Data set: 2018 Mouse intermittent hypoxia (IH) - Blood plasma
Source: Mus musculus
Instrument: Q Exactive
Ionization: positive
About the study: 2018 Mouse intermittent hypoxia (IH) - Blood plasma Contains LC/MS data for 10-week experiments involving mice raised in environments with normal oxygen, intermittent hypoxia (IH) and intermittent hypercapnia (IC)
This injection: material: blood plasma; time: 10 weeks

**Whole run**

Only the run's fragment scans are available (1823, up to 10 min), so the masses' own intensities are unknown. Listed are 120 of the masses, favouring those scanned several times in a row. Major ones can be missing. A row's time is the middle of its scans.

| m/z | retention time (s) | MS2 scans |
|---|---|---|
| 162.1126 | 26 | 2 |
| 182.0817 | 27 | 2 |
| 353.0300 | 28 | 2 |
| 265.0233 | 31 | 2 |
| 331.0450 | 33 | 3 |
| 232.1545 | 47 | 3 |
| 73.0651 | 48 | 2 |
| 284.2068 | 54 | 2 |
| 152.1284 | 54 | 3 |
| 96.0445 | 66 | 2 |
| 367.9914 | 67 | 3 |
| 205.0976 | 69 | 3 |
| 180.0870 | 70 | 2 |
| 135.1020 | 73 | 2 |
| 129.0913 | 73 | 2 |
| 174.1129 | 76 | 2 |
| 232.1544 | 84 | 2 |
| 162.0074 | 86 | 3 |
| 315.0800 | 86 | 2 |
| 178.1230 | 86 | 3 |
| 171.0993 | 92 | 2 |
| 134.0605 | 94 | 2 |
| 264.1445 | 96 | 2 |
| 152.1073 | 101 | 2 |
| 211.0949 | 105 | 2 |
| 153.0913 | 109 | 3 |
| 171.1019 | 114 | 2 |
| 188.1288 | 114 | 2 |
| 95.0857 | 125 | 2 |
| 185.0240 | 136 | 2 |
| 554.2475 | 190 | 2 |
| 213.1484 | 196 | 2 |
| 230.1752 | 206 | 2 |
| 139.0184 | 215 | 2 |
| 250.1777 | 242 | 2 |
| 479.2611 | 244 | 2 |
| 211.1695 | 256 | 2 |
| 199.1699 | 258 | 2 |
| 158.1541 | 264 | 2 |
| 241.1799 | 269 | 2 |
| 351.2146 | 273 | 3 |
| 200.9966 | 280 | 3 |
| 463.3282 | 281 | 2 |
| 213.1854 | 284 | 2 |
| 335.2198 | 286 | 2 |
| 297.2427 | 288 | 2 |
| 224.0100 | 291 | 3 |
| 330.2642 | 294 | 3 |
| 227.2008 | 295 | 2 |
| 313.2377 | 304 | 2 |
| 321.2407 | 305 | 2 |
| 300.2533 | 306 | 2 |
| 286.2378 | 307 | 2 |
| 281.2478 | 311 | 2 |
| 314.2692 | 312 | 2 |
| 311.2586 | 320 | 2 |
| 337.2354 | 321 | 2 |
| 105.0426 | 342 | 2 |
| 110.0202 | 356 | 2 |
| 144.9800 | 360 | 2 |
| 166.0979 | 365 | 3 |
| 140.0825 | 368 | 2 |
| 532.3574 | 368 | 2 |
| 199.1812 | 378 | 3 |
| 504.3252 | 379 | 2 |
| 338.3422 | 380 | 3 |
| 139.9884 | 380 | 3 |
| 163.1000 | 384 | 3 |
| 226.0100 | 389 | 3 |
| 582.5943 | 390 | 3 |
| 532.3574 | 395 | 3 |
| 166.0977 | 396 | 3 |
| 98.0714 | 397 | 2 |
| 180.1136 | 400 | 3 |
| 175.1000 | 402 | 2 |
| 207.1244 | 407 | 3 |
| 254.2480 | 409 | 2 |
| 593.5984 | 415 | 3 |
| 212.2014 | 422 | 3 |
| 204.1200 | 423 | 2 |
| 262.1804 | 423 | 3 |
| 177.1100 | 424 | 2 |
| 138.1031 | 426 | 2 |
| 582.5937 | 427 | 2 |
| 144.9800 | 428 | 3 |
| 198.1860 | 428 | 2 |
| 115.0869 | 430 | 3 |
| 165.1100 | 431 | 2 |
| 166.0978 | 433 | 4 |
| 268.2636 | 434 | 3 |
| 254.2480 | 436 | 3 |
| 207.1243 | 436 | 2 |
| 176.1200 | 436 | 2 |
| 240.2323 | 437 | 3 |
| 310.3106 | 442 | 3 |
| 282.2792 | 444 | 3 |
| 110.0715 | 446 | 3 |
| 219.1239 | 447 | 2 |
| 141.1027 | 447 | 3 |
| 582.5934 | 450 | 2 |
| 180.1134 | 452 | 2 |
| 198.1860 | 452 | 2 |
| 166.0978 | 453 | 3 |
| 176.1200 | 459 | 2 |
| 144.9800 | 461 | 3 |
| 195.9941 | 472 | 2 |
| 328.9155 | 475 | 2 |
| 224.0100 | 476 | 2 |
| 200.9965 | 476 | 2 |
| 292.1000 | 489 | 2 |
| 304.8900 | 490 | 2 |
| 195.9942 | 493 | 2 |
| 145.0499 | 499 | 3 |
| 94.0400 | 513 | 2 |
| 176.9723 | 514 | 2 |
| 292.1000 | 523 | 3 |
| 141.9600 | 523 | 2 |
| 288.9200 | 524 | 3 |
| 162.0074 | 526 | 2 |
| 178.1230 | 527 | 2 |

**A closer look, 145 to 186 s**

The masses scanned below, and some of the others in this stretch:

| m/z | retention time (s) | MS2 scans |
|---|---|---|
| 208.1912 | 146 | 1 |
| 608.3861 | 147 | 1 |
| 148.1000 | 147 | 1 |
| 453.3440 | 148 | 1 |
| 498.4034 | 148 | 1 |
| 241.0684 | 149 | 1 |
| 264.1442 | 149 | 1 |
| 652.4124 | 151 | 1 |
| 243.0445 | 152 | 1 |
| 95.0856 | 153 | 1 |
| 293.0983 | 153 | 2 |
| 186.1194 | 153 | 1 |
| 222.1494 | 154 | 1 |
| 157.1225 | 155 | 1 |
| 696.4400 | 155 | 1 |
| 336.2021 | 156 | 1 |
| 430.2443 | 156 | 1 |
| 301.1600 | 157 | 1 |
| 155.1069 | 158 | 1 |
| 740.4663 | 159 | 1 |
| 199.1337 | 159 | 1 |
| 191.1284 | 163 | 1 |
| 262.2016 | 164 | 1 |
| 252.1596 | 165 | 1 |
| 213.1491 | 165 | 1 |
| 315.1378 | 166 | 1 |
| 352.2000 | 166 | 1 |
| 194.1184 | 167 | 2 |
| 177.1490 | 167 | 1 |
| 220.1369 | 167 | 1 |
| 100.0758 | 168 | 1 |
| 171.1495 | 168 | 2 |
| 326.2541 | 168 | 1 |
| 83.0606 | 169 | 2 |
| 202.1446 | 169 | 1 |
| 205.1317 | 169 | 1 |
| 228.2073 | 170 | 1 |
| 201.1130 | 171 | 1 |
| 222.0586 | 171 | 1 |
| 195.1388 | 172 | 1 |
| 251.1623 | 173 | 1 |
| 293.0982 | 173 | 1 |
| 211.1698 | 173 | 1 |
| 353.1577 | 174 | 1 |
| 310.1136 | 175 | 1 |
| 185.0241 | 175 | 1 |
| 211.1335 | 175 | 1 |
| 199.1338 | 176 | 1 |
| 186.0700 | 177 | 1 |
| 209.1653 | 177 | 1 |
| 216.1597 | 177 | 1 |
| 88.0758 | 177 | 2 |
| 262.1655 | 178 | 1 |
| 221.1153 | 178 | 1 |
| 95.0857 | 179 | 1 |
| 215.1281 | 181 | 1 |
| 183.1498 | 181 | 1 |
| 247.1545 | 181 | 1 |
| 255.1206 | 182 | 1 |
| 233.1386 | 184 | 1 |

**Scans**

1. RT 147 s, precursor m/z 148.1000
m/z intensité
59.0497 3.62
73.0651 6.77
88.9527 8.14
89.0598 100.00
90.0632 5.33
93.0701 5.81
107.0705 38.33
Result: Fragments with one fitting formula: 93.0701 C7H9+.

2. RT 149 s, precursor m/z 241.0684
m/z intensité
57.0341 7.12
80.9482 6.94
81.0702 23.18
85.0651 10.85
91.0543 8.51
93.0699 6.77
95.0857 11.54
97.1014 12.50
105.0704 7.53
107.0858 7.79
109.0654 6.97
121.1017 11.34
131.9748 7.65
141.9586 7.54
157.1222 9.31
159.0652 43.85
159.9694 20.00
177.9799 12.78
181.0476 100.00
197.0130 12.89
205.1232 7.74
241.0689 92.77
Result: The ion is C9H14NaO6+.
Structure candidates for C9H14O6 [M+Na]+, most likely first: triacetin, CC(=O)OCC(COC(C)=O)OC(C)=O 0.26 | 3,3-diacetyloxypropyl acetate, CC(=O)OCCC(OC(C)=O)OC(C)=O 0.07 | not listed 0.67
Annotated peaks: m/z 57.0341 C3H5O+ | m/z 81.0702 C6H9+ | m/z 85.0651 C5H9O+ | m/z 91.0543 C7H7+ | m/z 93.0699 C7H9+ | m/z 95.0857 C7H11+ | m/z 105.0704 C8H9+ | m/z 109.0654 C7H9O+ | m/z 159.0652 C7H11O4+ (loss of C2H3NaO2) | m/z 181.0476 C7H10NaO4+ (loss of C2H4O2) | m/z 241.0689 precursor

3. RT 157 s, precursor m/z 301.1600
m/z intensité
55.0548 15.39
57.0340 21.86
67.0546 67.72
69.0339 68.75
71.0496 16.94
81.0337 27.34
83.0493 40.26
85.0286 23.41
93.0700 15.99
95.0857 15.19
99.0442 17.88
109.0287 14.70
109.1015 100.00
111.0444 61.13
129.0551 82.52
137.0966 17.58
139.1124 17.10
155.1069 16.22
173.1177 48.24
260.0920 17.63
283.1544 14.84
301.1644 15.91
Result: Fragments with one fitting formula: 173.1177 C9H17O3+, 155.1069 C9H15O2+, 139.1124 C9H15O+, 137.0966 C9H13O+, 129.0551 C6H9O3+, 111.0444 C6H7O2+, 109.1015 C8H13+, 109.0287 C6H5O2+, 99.0442 C5H7O2+, 95.0857 C7H11+, 93.0700 C7H9+, 85.0286 C4H5O2+, 83.0493 C5H7O+, 81.0337 C5H5O+, 71.0496 C4H7O+, 69.0339 C4H5O+, 67.0546 C5H7+, 57.0340 C3H5O+, 55.0548 C4H7+.

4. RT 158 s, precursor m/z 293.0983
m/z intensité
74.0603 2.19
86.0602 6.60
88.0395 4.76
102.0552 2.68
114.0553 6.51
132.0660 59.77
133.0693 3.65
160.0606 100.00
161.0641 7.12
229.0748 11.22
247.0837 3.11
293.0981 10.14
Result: C10H16N2O8, seen as [M+H]+. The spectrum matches EDTA, N(CCN(CC(=O)O)CC(=O)O)(CC(=O)O)CC(=O)O (MSI level 2).
Annotated peaks: m/z 74.0603 C3H8NO+ | m/z 86.0602 C4H8NO+ | m/z 88.0395 C3H6NO2+ | m/z 102.0552 C4H8NO2+ | m/z 114.0553 C5H8NO2+ | m/z 132.0660 C5H10NO3+ | m/z 160.0606 C6H10NO4+ (*CCN(CC(=O)O)CC(=O)O) | m/z 293.0981 precursor

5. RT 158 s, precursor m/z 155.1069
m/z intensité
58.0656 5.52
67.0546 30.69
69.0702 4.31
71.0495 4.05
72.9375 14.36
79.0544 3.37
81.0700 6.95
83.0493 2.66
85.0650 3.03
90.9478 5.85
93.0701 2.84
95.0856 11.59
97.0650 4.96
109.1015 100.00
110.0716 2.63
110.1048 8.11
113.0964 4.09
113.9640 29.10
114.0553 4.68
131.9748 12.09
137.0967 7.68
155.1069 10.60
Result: The ion is C9H15O2+.
Annotated peaks: m/z 67.0546 C5H7+ (loss of C4H8O2) | m/z 69.0702 C5H9+ (loss of C4H6O2) | m/z 71.0495 C4H7O+ (loss of C5H8O) | m/z 81.0700 C6H9+ (loss of C3H6O2) | m/z 95.0856 C7H11+ (loss of C2H4O2) | m/z 97.0650 C6H9O+ (loss of C3H6O) | m/z 109.1015 C8H13+ (loss of CH2O2) | m/z 113.0964 C7H13O+ (loss of C2H2O) | m/z 137.0967 C9H13O+ (loss of H2O) | m/z 155.1069 precursor

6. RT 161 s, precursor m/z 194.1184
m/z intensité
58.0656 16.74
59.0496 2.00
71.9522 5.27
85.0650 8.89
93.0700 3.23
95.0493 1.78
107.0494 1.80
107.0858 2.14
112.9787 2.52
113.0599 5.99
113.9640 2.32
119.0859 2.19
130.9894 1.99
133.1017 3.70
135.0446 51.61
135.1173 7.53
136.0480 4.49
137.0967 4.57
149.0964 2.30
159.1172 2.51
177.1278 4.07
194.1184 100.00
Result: The ion is C11H16NO2+.
Annotated peaks: m/z 58.0656 C3H8N+ | m/z 85.0650 C5H9O+ | m/z 93.0700 C7H9+ | m/z 107.0858 C8H11+ (loss of C3H5NO2) | m/z 113.0599 C6H9O2+ (loss of C5H7N) | m/z 119.0859 C9H11+ (loss of C2H5NO2) | m/z 133.1017 C10H13+ (loss of CH3NO2) | m/z 135.0446 C8H7O2+ (loss of C3H9N) | m/z 135.1173 C10H15+ (loss of CHNO2) | m/z 137.0967 C9H13O+ (loss of C2H3NO) | m/z 149.0964 C10H13O+ (loss of CH3NO) | m/z 194.1184 precursor

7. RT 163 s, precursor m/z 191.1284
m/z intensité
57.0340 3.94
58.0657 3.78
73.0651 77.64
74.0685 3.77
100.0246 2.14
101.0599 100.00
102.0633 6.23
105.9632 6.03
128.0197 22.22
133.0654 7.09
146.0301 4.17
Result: Ion C9H19O4+, likely [M+H]+ of C9H18O4; structure open.
Structure candidates for C9H18O4 [M+H]+, most likely first: 1-(1-methoxypropan-2-yloxy)propan-2-yl acetate, COCC(C)OCC(C)OC(C)=O 0.35 | not listed 0.65
Annotated peaks: m/z 73.0651 C4H9O+ | m/z 101.0599 C5H9O2+ (loss of C4H10O2)

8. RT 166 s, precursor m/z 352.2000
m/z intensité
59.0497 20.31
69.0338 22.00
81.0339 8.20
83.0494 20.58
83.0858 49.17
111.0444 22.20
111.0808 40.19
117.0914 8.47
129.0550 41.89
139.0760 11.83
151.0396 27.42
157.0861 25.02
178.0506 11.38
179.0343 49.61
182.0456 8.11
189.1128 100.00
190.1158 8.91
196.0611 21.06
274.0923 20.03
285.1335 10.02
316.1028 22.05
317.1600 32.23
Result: Fragments with one fitting formula: 157.0861 C8H13O3+, 139.0760 C8H11O2+, 129.0550 C6H9O3+, 117.0914 C6H13O2+, 111.0808 C7H11O+, 111.0444 C6H7O2+, 83.0858 C6H11+, 83.0494 C5H7O+, 81.0339 C5H5O+, 69.0338 C4H5O+, 59.0497 C3H7O+.

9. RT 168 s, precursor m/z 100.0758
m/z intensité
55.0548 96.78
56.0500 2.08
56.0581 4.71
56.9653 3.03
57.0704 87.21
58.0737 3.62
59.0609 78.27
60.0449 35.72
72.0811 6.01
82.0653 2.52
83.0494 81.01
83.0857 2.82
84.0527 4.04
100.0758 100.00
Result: The ion is C5H10NO+.
Annotated peaks: m/z 55.0548 C4H7+ (loss of CH3NO) | m/z 57.0704 C4H9+ (loss of HNCO) | m/z 60.0449 C2H6NO+ (loss of C3H4) | m/z 72.0811 C4H10N+ (loss of CO) | m/z 83.0494 C5H7O+ (loss of NH3) | m/z 100.0758 precursor

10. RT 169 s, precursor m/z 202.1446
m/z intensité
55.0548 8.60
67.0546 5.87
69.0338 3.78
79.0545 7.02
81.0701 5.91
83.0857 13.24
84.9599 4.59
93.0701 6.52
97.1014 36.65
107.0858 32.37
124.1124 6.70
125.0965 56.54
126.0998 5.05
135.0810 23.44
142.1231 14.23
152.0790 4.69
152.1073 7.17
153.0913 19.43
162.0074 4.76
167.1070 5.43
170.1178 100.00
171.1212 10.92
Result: Ion C10H20NO3+, likely [M+H]+ of C10H19NO3; structure open.
Structure candidates for C10H19NO3 [M+H]+, most likely first: methyl 9-amino-9-oxononanoate, COC(=O)CCCCCCCC(N)=O 0.42 | 10-amino-10-oxodecanoic acid, NC(=O)CCCCCCCCC(=O)O 0.03 | 8-amino-3,6-dimethyl-8-oxooctanoic acid, CC(CCC(C)CC(=O)O)CC(N)=O 0.03 | not listed 0.52
Annotated peaks: m/z 55.0548 C4H7+ | m/z 67.0546 C5H7+ | m/z 79.0545 C6H7+ | m/z 81.0701 C6H9+ | m/z 83.0857 C6H11+ | m/z 93.0701 C7H9+ | m/z 97.1014 C7H13+ | m/z 107.0858 C8H11+ | m/z 124.1124 C8H14N+ (loss of C2H6O3) | m/z 125.0965 C8H13O+ (loss of C2H7NO2) | m/z 135.0810 C9H11O+ | m/z 142.1231 C8H16NO+ (loss of C2H4O2) | m/z 152.1073 C9H14NO+ | m/z 153.0913 C9H13O2+ | m/z 167.1070 C10H15O2+ (loss of H2O + NH3) | m/z 170.1178 C9H16NO2+ (loss of CH4O)

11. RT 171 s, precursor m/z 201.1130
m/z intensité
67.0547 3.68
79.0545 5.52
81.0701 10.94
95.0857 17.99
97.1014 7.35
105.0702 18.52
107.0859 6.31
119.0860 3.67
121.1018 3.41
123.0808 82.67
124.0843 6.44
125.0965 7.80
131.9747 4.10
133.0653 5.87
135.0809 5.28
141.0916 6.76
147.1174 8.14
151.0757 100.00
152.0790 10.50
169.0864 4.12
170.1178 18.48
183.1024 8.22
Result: Ion C10H17O4+, likely [M+H]+ of C10H16O4; structure open.
Structure candidates for C10H16O4 [M+H]+, most likely first: COC(=O)C1C(CC=O)CC(O)C1C 0.13 | COC(=O)C1CC2CCC1C(O)C2O 0.05 | 2-(4-methoxycarbonylcyclohexyl)acetic acid, COC(=O)C1CCC(CC(=O)O)CC1 0.04 | methyl 5-(5-oxooxolan-2-yl)pentanoate, COC(=O)CCCCC1CCC(=O)O1 0.03 | not listed 0.75
Annotated peaks: m/z 79.0545 C6H7+ | m/z 81.0701 C6H9+ | m/z 95.0857 C7H11+ | m/z 97.1014 C7H13+ | m/z 105.0702 C8H9+ | m/z 107.0859 C8H11+ (loss of C2H6O4) | m/z 123.0808 C8H11O+ (loss of C2H6O3) | m/z 125.0965 C8H13O+ (loss of C2H4O3) | m/z 133.0653 C9H9O+ | m/z 135.0809 C9H11O+ | m/z 141.0916 C8H13O2+ (loss of C2H4O2) | m/z 151.0757 C9H11O2+ | m/z 169.0864 C9H13O3+ (loss of CH4O) | m/z 183.1024 C10H15O3+ (loss of H2O)

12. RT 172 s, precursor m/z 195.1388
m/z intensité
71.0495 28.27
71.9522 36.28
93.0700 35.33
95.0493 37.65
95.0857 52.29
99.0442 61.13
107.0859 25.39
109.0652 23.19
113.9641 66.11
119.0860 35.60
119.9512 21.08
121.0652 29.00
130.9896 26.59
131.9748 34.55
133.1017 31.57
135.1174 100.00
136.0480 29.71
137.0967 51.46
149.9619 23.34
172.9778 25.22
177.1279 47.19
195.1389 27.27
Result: The ion is C12H19O2+.
Annotated peaks: m/z 71.0495 C4H7O+ | m/z 93.0700 C7H9+ | m/z 95.0493 C6H7O+ | m/z 95.0857 C7H11+ | m/z 99.0442 C5H7O2+ (loss of C7H12) | m/z 107.0859 C8H11+ (loss of C4H8O2) | m/z 109.0652 C7H9O+ (loss of C5H10O) | m/z 119.0860 C9H11+ (loss of C3H8O2) | m/z 121.0652 C8H9O+ (loss of C4H10O) | m/z 133.1017 C10H13+ (loss of C2H6O2) | m/z 135.1174 C10H15+ (loss of C2H4O2) | m/z 137.0967 C9H13O+ (loss of C3H6O) | m/z 177.1279 C12H17O+ (loss of H2O) | m/z 195.1389 precursor

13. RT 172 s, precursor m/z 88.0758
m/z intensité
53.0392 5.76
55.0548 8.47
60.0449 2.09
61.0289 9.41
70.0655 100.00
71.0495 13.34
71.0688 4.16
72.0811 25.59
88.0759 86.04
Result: Ion C4H10NO+, likely [M+H]+ of C4H9NO; structure open.
Structure candidates for C4H9NO [M+H]+, most likely first: Isobutyramide, CC(C)C(N)=O 0.38 | 3-aminobutan-2-one, CC(=O)C(C)N 0.05 | not listed 0.57
Annotated peaks: m/z 53.0392 C4H5+ (loss of H2O + NH3) | m/z 70.0655 C4H8N+ (loss of H2O) | m/z 71.0495 C4H7O+ (loss of NH3) | m/z 88.0759 precursor

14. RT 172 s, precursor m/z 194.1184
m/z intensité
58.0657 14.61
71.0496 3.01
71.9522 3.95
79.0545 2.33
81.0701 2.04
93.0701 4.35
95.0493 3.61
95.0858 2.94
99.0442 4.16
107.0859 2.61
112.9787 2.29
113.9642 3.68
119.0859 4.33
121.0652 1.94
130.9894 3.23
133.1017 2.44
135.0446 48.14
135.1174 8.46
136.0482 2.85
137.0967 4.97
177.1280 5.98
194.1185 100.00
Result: The ion is C11H16NO2+.
Annotated peaks: m/z 58.0657 C3H8N+ | m/z 71.0496 C4H7O+ | m/z 79.0545 C6H7+ | m/z 81.0701 C6H9+ | m/z 93.0701 C7H9+ | m/z 95.0493 C6H7O+ (loss of C5H9NO) | m/z 95.0858 C7H11+ (loss of C4H5NO2) | m/z 99.0442 C5H7O2+ (loss of C6H9N) | m/z 107.0859 C8H11+ (loss of C3H5NO2) | m/z 119.0859 C9H11+ (loss of C2H5NO2) | m/z 121.0652 C8H9O+ (loss of C3H7NO) | m/z 133.1017 C10H13+ (loss of CH3NO2) | m/z 135.0446 C8H7O2+ (loss of C3H9N) | m/z 135.1174 C10H15+ (loss of CHNO2) | m/z 137.0967 C9H13O+ (loss of C2H3NO) | m/z 194.1185 precursor

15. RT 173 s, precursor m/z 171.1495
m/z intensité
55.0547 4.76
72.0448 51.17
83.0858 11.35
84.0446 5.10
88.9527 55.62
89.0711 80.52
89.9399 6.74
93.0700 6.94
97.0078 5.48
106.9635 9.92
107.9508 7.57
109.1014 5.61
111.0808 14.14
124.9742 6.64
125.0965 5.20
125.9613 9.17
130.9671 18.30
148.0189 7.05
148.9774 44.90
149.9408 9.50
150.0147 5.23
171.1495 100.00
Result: The ion is C9H19N2O+.
Structure candidates for C9H18N2O [M+H]+, most likely first: 3-Cyclohexyl-1,1-dimethylurea, CN(C)C(=O)NC1CCCCC1 0.38 | not listed 0.62
Annotated peaks: m/z 55.0547 C4H7+ | m/z 72.0448 C3H6NO+ (loss of C6H13N) | m/z 83.0858 C6H11+ (loss of C3H8N2O) | m/z 84.0446 C4H6NO+ (loss of C5H13N) | m/z 89.0711 C3H9N2O+ (loss of C6H10) | m/z 93.0700 C7H9+ | m/z 109.1014 C8H13+ (loss of CH6N2O) | m/z 111.0808 C7H11O+ (loss of C2H8N2) | m/z 125.0965 C8H13O+ (loss of CH6N2) | m/z 171.1495 precursor

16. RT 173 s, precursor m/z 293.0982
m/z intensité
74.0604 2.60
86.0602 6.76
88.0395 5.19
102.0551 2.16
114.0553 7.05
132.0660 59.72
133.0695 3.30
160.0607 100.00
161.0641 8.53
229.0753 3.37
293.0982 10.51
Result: Level 2: EDTA | C10H16N2O8 | [M+H]+ | O=C(O)CN(CCN(CC(=O)O)CC(=O)O)CC(=O)O Regioisomers cannot be ruled out by MS2.
Annotated peaks: m/z 74.0604 C3H8NO+ | m/z 86.0602 C4H8NO+ | m/z 88.0395 C3H6NO2+ | m/z 102.0551 C4H8NO2+ | m/z 114.0553 C5H8NO2+ | m/z 132.0660 C5H10NO3+ | m/z 160.0607 C6H10NO4+ (*CCN(CC(=O)O)CC(=O)O) | m/z 293.0982 precursor

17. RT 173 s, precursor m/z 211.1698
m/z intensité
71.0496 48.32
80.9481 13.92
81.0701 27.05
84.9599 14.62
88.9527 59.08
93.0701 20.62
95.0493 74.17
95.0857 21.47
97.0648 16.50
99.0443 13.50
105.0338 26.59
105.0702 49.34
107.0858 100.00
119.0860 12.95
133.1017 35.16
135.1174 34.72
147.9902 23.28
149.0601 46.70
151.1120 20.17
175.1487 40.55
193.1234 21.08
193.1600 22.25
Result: Ion C13H23O2+, likely [M+H]+ of C13H22O2; structure open.
Annotated peaks: m/z 71.0496 C4H7O+ | m/z 81.0701 C6H9+ | m/z 93.0701 C7H9+ | m/z 95.0493 C6H7O+ | m/z 95.0857 C7H11+ | m/z 97.0648 C6H9O+ | m/z 99.0443 C5H7O2+ | m/z 105.0702 C8H9+ | m/z 107.0858 C8H11+ | m/z 133.1017 C10H13+ | m/z 135.1174 C10H15+ (loss of C3H8O2) | m/z 151.1120 C10H15O+ (loss of C3H8O) | m/z 175.1487 C13H19+ (loss of 2 H2O) | m/z 193.1600 C13H21O+ (loss of H2O)

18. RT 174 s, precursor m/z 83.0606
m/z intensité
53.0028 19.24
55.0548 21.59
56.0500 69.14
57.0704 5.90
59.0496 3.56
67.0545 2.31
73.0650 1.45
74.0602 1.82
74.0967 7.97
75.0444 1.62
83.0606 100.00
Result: Ion C4H7N2+, likely [M+H]+ of C4H6N2; structure open.
Structure candidates for C4H6N2 [M+H]+, most likely first: Fomepizole, Cc1cn[nH]c1 0.47 | 4-methylimidazole, Cc1cnc[nH]1 0.06 | not listed 0.47
Annotated peaks: m/z 56.0500 C3H6N+ (loss of HCN) | m/z 83.0606 precursor

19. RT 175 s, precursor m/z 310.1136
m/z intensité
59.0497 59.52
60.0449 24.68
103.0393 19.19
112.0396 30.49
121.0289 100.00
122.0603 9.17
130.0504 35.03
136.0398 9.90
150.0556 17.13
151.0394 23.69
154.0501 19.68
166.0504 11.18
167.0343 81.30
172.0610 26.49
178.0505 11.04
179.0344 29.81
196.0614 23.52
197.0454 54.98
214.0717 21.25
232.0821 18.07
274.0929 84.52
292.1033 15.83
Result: Neutral formula C11H19NO9 ([M+H]+); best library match N-acetylneuraminate, SMILES CC(O)=NC1C(O)CC(O)(C(=O)O)OC1C(O)C(O)CO. Could also be Aceneuramic acid (CC(=O)NC(C(O)CC(=O)C(=O)O)C(O)C(O)C(O)CO).
Annotated peaks: m/z 60.0449 C2H6NO+ | m/z 103.0393 C4H7O3+ | m/z 112.0396 C5H6NO2+ | m/z 121.0289 C7H5O2+ | m/z 122.0603 C7H8NO+ | m/z 130.0504 C5H8NO3+ | m/z 136.0398 C7H6NO2+ | m/z 150.0556 C8H8NO2+ | m/z 151.0394 C8H7O3+ | m/z 154.0501 C7H8NO3+ | m/z 166.0504 C8H8NO3+ | m/z 167.0343 C8H7O4+ | m/z 172.0610 C7H10NO4+ | m/z 178.0505 C9H8NO3+ | m/z 179.0344 C9H7O4+ | m/z 196.0614 C9H10NO4+ | m/z 197.0454 C9H9O5+ | m/z 214.0717 C9H12NO5+ | m/z 232.0821 C9H14NO6+ (loss of C2H6O3) | m/z 274.0929 C11H16NO7+ (loss of 2 H2O) | m/z 292.1033 C11H18NO8+ (loss of H2O)

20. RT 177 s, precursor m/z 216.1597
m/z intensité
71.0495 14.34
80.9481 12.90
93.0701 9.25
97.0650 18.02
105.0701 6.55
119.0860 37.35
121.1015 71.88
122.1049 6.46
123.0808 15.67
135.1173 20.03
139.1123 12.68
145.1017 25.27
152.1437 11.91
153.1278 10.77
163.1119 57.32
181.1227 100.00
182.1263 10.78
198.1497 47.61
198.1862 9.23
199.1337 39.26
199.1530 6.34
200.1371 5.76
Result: The ion is C11H22NO3+.
Annotated peaks: m/z 71.0495 C4H7O+ | m/z 93.0701 C7H9+ | m/z 97.0650 C6H9O+ | m/z 105.0701 C8H9+ | m/z 119.0860 C9H11+ | m/z 121.1015 C9H13+ | m/z 123.0808 C8H11O+ | m/z 135.1173 C10H15+ | m/z 139.1123 C9H15O+ (loss of C2H7NO2) | m/z 145.1017 C11H13+ | m/z 152.1437 C10H18N+ (loss of CH2O2 + H2O) | m/z 153.1278 C10H17O+ (loss of CH5NO2) | m/z 163.1119 C11H15O+ (loss of 2 H2O + NH3) | m/z 181.1227 C11H17O2+ (loss of H2O + NH3) | m/z 198.1497 C11H20NO2+ (loss of H2O) | m/z 199.1337 C11H19O3+ (loss of NH3)

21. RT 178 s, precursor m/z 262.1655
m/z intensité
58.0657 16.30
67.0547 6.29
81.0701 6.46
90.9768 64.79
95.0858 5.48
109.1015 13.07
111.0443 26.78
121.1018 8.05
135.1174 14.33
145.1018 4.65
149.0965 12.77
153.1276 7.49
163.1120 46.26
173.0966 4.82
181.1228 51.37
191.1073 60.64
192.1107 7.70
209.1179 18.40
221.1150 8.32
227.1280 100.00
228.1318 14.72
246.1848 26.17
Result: Ion C12H24NO5+, likely [M+NH4]+ of C12H20O5; structure open.
Annotated peaks: m/z 67.0547 C5H7+ | m/z 81.0701 C6H9+ | m/z 95.0858 C7H11+ | m/z 109.1015 C8H13+ | m/z 111.0443 C6H7O2+ | m/z 121.1018 C9H13+ | m/z 135.1174 C10H15+ | m/z 145.1018 C11H13+ | m/z 149.0965 C10H13O+ | m/z 153.1276 C10H17O+ | m/z 163.1120 C11H15O+ | m/z 173.0966 C12H13O+ | m/z 181.1228 C11H17O2+ | m/z 191.1073 C12H15O2+ | m/z 209.1179 C12H17O3+ (loss of 2 H2O + NH3) | m/z 227.1280 C12H19O4+ (loss of H2O + NH3)

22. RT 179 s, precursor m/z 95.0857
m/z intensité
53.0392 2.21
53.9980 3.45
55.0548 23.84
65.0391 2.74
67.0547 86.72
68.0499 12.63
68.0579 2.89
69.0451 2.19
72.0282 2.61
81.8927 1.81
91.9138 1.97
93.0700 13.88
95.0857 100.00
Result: The ion is C7H11+.
Structure candidates for C7H12O [M+H-H2O]+, most likely first: 2E,4Z-Heptadien-1-ol, CCC=CC=CCO 0.13 | not listed 0.87
Annotated peaks: m/z 55.0548 C4H7+ (loss of C3H4) | m/z 67.0547 C5H7+ (loss of C2H4) | m/z 95.0857 precursor

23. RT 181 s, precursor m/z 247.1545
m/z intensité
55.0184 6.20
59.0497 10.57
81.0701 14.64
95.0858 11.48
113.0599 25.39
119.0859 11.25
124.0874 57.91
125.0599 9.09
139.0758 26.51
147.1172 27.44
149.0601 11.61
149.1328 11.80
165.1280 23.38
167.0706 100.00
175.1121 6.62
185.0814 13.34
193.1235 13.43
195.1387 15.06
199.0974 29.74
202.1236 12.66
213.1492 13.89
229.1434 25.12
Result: Best ion formula, uncertain: C12H23O5+.
Annotated peaks: m/z 55.0184 C3H3O+ | m/z 59.0497 C3H7O+ | m/z 81.0701 C6H9+ | m/z 95.0858 C7H11+ | m/z 113.0599 C6H9O2+ | m/z 119.0859 C9H11+ | m/z 125.0599 C7H9O2+ | m/z 147.1172 C11H15+ | m/z 149.0601 C9H9O2+ | m/z 149.1328 C11H17+ | m/z 165.1280 C11H17O+ | m/z 167.0706 C9H11O3+ | m/z 175.1121 C12H15O+ | m/z 185.0814 C9H13O4+ | m/z 193.1235 C12H17O2+ (loss of 3 H2O) | m/z 199.0974 C10H15O4+ | m/z 229.1434 C12H21O4+ (loss of H2O)

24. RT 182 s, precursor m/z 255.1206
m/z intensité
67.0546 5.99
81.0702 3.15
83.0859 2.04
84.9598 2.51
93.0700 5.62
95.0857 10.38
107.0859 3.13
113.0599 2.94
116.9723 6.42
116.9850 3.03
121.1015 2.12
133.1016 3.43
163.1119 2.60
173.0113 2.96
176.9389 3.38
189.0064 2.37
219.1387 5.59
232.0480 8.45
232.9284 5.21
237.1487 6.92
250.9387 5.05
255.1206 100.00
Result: Ion C11H20NaO5+, likely [M+Na]+ of C11H20O5; structure open. This ion alone may not settle the call.
Annotated peaks: m/z 67.0546 C5H7+ | m/z 81.0702 C6H9+ | m/z 83.0859 C6H11+ | m/z 93.0700 C7H9+ | m/z 95.0857 C7H11+ | m/z 107.0859 C8H11+ | m/z 113.0599 C6H9O2+ | m/z 121.1015 C9H13+ | m/z 133.1016 C10H13+ | m/z 163.1119 C11H15O+ | m/z 255.1206 precursor

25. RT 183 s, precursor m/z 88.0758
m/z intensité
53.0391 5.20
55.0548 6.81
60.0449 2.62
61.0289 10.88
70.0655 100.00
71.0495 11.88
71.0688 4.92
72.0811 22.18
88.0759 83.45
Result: Ion C4H10NO+, likely [M+H]+ of C4H9NO; structure open.
Structure candidates for C4H9NO [M+H]+, most likely first: Isobutyramide, CC(C)C(N)=O 0.38 | 3-aminobutan-2-one, CC(=O)C(C)N 0.05 | not listed 0.57
Annotated peaks: m/z 53.0391 C4H5+ (loss of H2O + NH3) | m/z 70.0655 C4H8N+ (loss of H2O) | m/z 71.0495 C4H7O+ (loss of NH3) | m/z 88.0759 precursor

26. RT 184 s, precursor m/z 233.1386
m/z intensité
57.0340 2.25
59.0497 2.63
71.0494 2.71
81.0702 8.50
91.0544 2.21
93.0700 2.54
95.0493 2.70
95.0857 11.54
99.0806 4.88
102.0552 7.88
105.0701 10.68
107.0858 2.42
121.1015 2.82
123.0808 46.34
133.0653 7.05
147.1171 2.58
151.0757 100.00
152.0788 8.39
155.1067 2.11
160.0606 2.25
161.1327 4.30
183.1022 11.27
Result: Appears at about the same time as scan 24, and together they fit one molecule, C11H20O5, as [M+Na]+ there and [M+H]+ here. That would make the ion C11H21O5+.
Annotated peaks: m/z 81.0702 C6H9+ | m/z 95.0857 C7H11+ | m/z 99.0806 C6H11O+ | m/z 105.0701 C8H9+ | m/z 123.0808 C8H11O+ | m/z 133.0653 C9H9O+ | m/z 151.0757 C9H11O2+ | m/z 183.1022 C10H15O3+

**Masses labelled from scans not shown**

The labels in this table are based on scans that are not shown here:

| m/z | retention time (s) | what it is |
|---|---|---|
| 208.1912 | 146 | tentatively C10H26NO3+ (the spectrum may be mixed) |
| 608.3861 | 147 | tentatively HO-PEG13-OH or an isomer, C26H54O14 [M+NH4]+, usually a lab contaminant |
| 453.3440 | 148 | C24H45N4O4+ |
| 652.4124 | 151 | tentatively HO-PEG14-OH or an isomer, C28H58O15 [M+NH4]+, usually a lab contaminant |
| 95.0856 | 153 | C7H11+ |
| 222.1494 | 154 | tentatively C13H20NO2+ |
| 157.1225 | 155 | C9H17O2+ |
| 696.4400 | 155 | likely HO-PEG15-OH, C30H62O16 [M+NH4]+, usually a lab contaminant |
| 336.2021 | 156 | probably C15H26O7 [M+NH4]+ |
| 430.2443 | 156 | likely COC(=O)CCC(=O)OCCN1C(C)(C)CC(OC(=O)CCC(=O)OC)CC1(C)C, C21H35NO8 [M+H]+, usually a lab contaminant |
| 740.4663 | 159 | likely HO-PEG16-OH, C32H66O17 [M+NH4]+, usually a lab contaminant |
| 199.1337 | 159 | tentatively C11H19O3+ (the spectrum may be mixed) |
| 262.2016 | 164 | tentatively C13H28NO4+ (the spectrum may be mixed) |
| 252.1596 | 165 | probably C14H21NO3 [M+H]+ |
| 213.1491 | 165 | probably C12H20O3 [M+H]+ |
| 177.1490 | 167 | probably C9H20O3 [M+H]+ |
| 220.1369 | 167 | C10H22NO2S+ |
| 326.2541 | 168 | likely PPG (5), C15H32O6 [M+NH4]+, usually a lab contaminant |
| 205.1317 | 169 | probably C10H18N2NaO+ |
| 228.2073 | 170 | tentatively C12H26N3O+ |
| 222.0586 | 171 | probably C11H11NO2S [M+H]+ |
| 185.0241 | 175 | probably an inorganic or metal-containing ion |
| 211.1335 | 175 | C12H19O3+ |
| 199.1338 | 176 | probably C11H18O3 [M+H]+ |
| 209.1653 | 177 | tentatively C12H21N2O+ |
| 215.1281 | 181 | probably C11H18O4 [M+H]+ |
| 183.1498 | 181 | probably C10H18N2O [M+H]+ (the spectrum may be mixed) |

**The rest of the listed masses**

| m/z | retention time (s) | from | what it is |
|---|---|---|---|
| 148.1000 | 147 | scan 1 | no label |
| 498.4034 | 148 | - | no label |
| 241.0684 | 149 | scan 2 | C9H14NaO6+ |
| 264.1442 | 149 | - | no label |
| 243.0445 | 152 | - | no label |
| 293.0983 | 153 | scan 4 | putatively EDTA, C10H16N2O8 [M+H]+, usually a lab contaminant |
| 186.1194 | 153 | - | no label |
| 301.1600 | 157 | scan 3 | no label |
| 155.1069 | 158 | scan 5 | C9H15O2+ |
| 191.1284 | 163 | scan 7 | probably C9H18O4 [M+H]+ |
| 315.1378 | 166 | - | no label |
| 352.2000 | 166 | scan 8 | no label |
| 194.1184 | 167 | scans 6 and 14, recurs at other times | C11H16NO2+ (perhaps background, or a peak's tail) |
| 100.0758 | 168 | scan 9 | C5H10NO+ |
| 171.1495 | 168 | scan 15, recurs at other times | C9H19N2O+ (perhaps background, or a peak's tail) |
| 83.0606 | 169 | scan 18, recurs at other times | probably C4H6N2 [M+H]+ (perhaps background, or a peak's tail) |
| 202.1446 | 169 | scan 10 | probably C10H19NO3 [M+H]+ |
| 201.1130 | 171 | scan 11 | probably C10H16O4 [M+H]+ |
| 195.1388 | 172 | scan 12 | C12H19O2+ |
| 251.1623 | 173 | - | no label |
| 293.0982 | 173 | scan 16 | putatively EDTA, C10H16N2O8 [M+H]+, usually a lab contaminant |
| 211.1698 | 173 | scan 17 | probably C13H22O2 [M+H]+ |
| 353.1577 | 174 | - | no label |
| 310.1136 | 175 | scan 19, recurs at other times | putatively N-acetylneuraminate or an isomer, C11H19NO9 [M+H]+ (perhaps background, or a peak's tail) |
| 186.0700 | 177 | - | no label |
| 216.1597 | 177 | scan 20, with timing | probably [M+NH4]+ of the molecule that gives 199.1338 (C11H18O3) |
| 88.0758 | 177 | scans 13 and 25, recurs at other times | probably C4H9NO [M+H]+ (perhaps background, or a peak's tail) |
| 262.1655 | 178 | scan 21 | probably C12H20O5 [M+NH4]+ |
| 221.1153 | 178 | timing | probably [M+Na]+ of the molecule that gives 199.1338 (C11H18O3) |
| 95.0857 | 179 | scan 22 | C7H11+ |
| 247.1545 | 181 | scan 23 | tentatively C12H23O5+ |
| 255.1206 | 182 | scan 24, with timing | probably [M+Na]+ of the molecule that gives 233.1386 (C11H20O5) |
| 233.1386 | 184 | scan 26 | probably C11H20O5 [M+H]+ |

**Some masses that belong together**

- At 176 s, 3 masses probably come from one molecule, C11H18O3: 199.1338 [M+H]+, 221.1153 [M+Na]+ and 216.1597 [M+NH4]+.
- At 184 s, 2 masses probably come from one molecule, C11H20O5: 233.1386 [M+H]+ and 255.1206 [M+Na]+.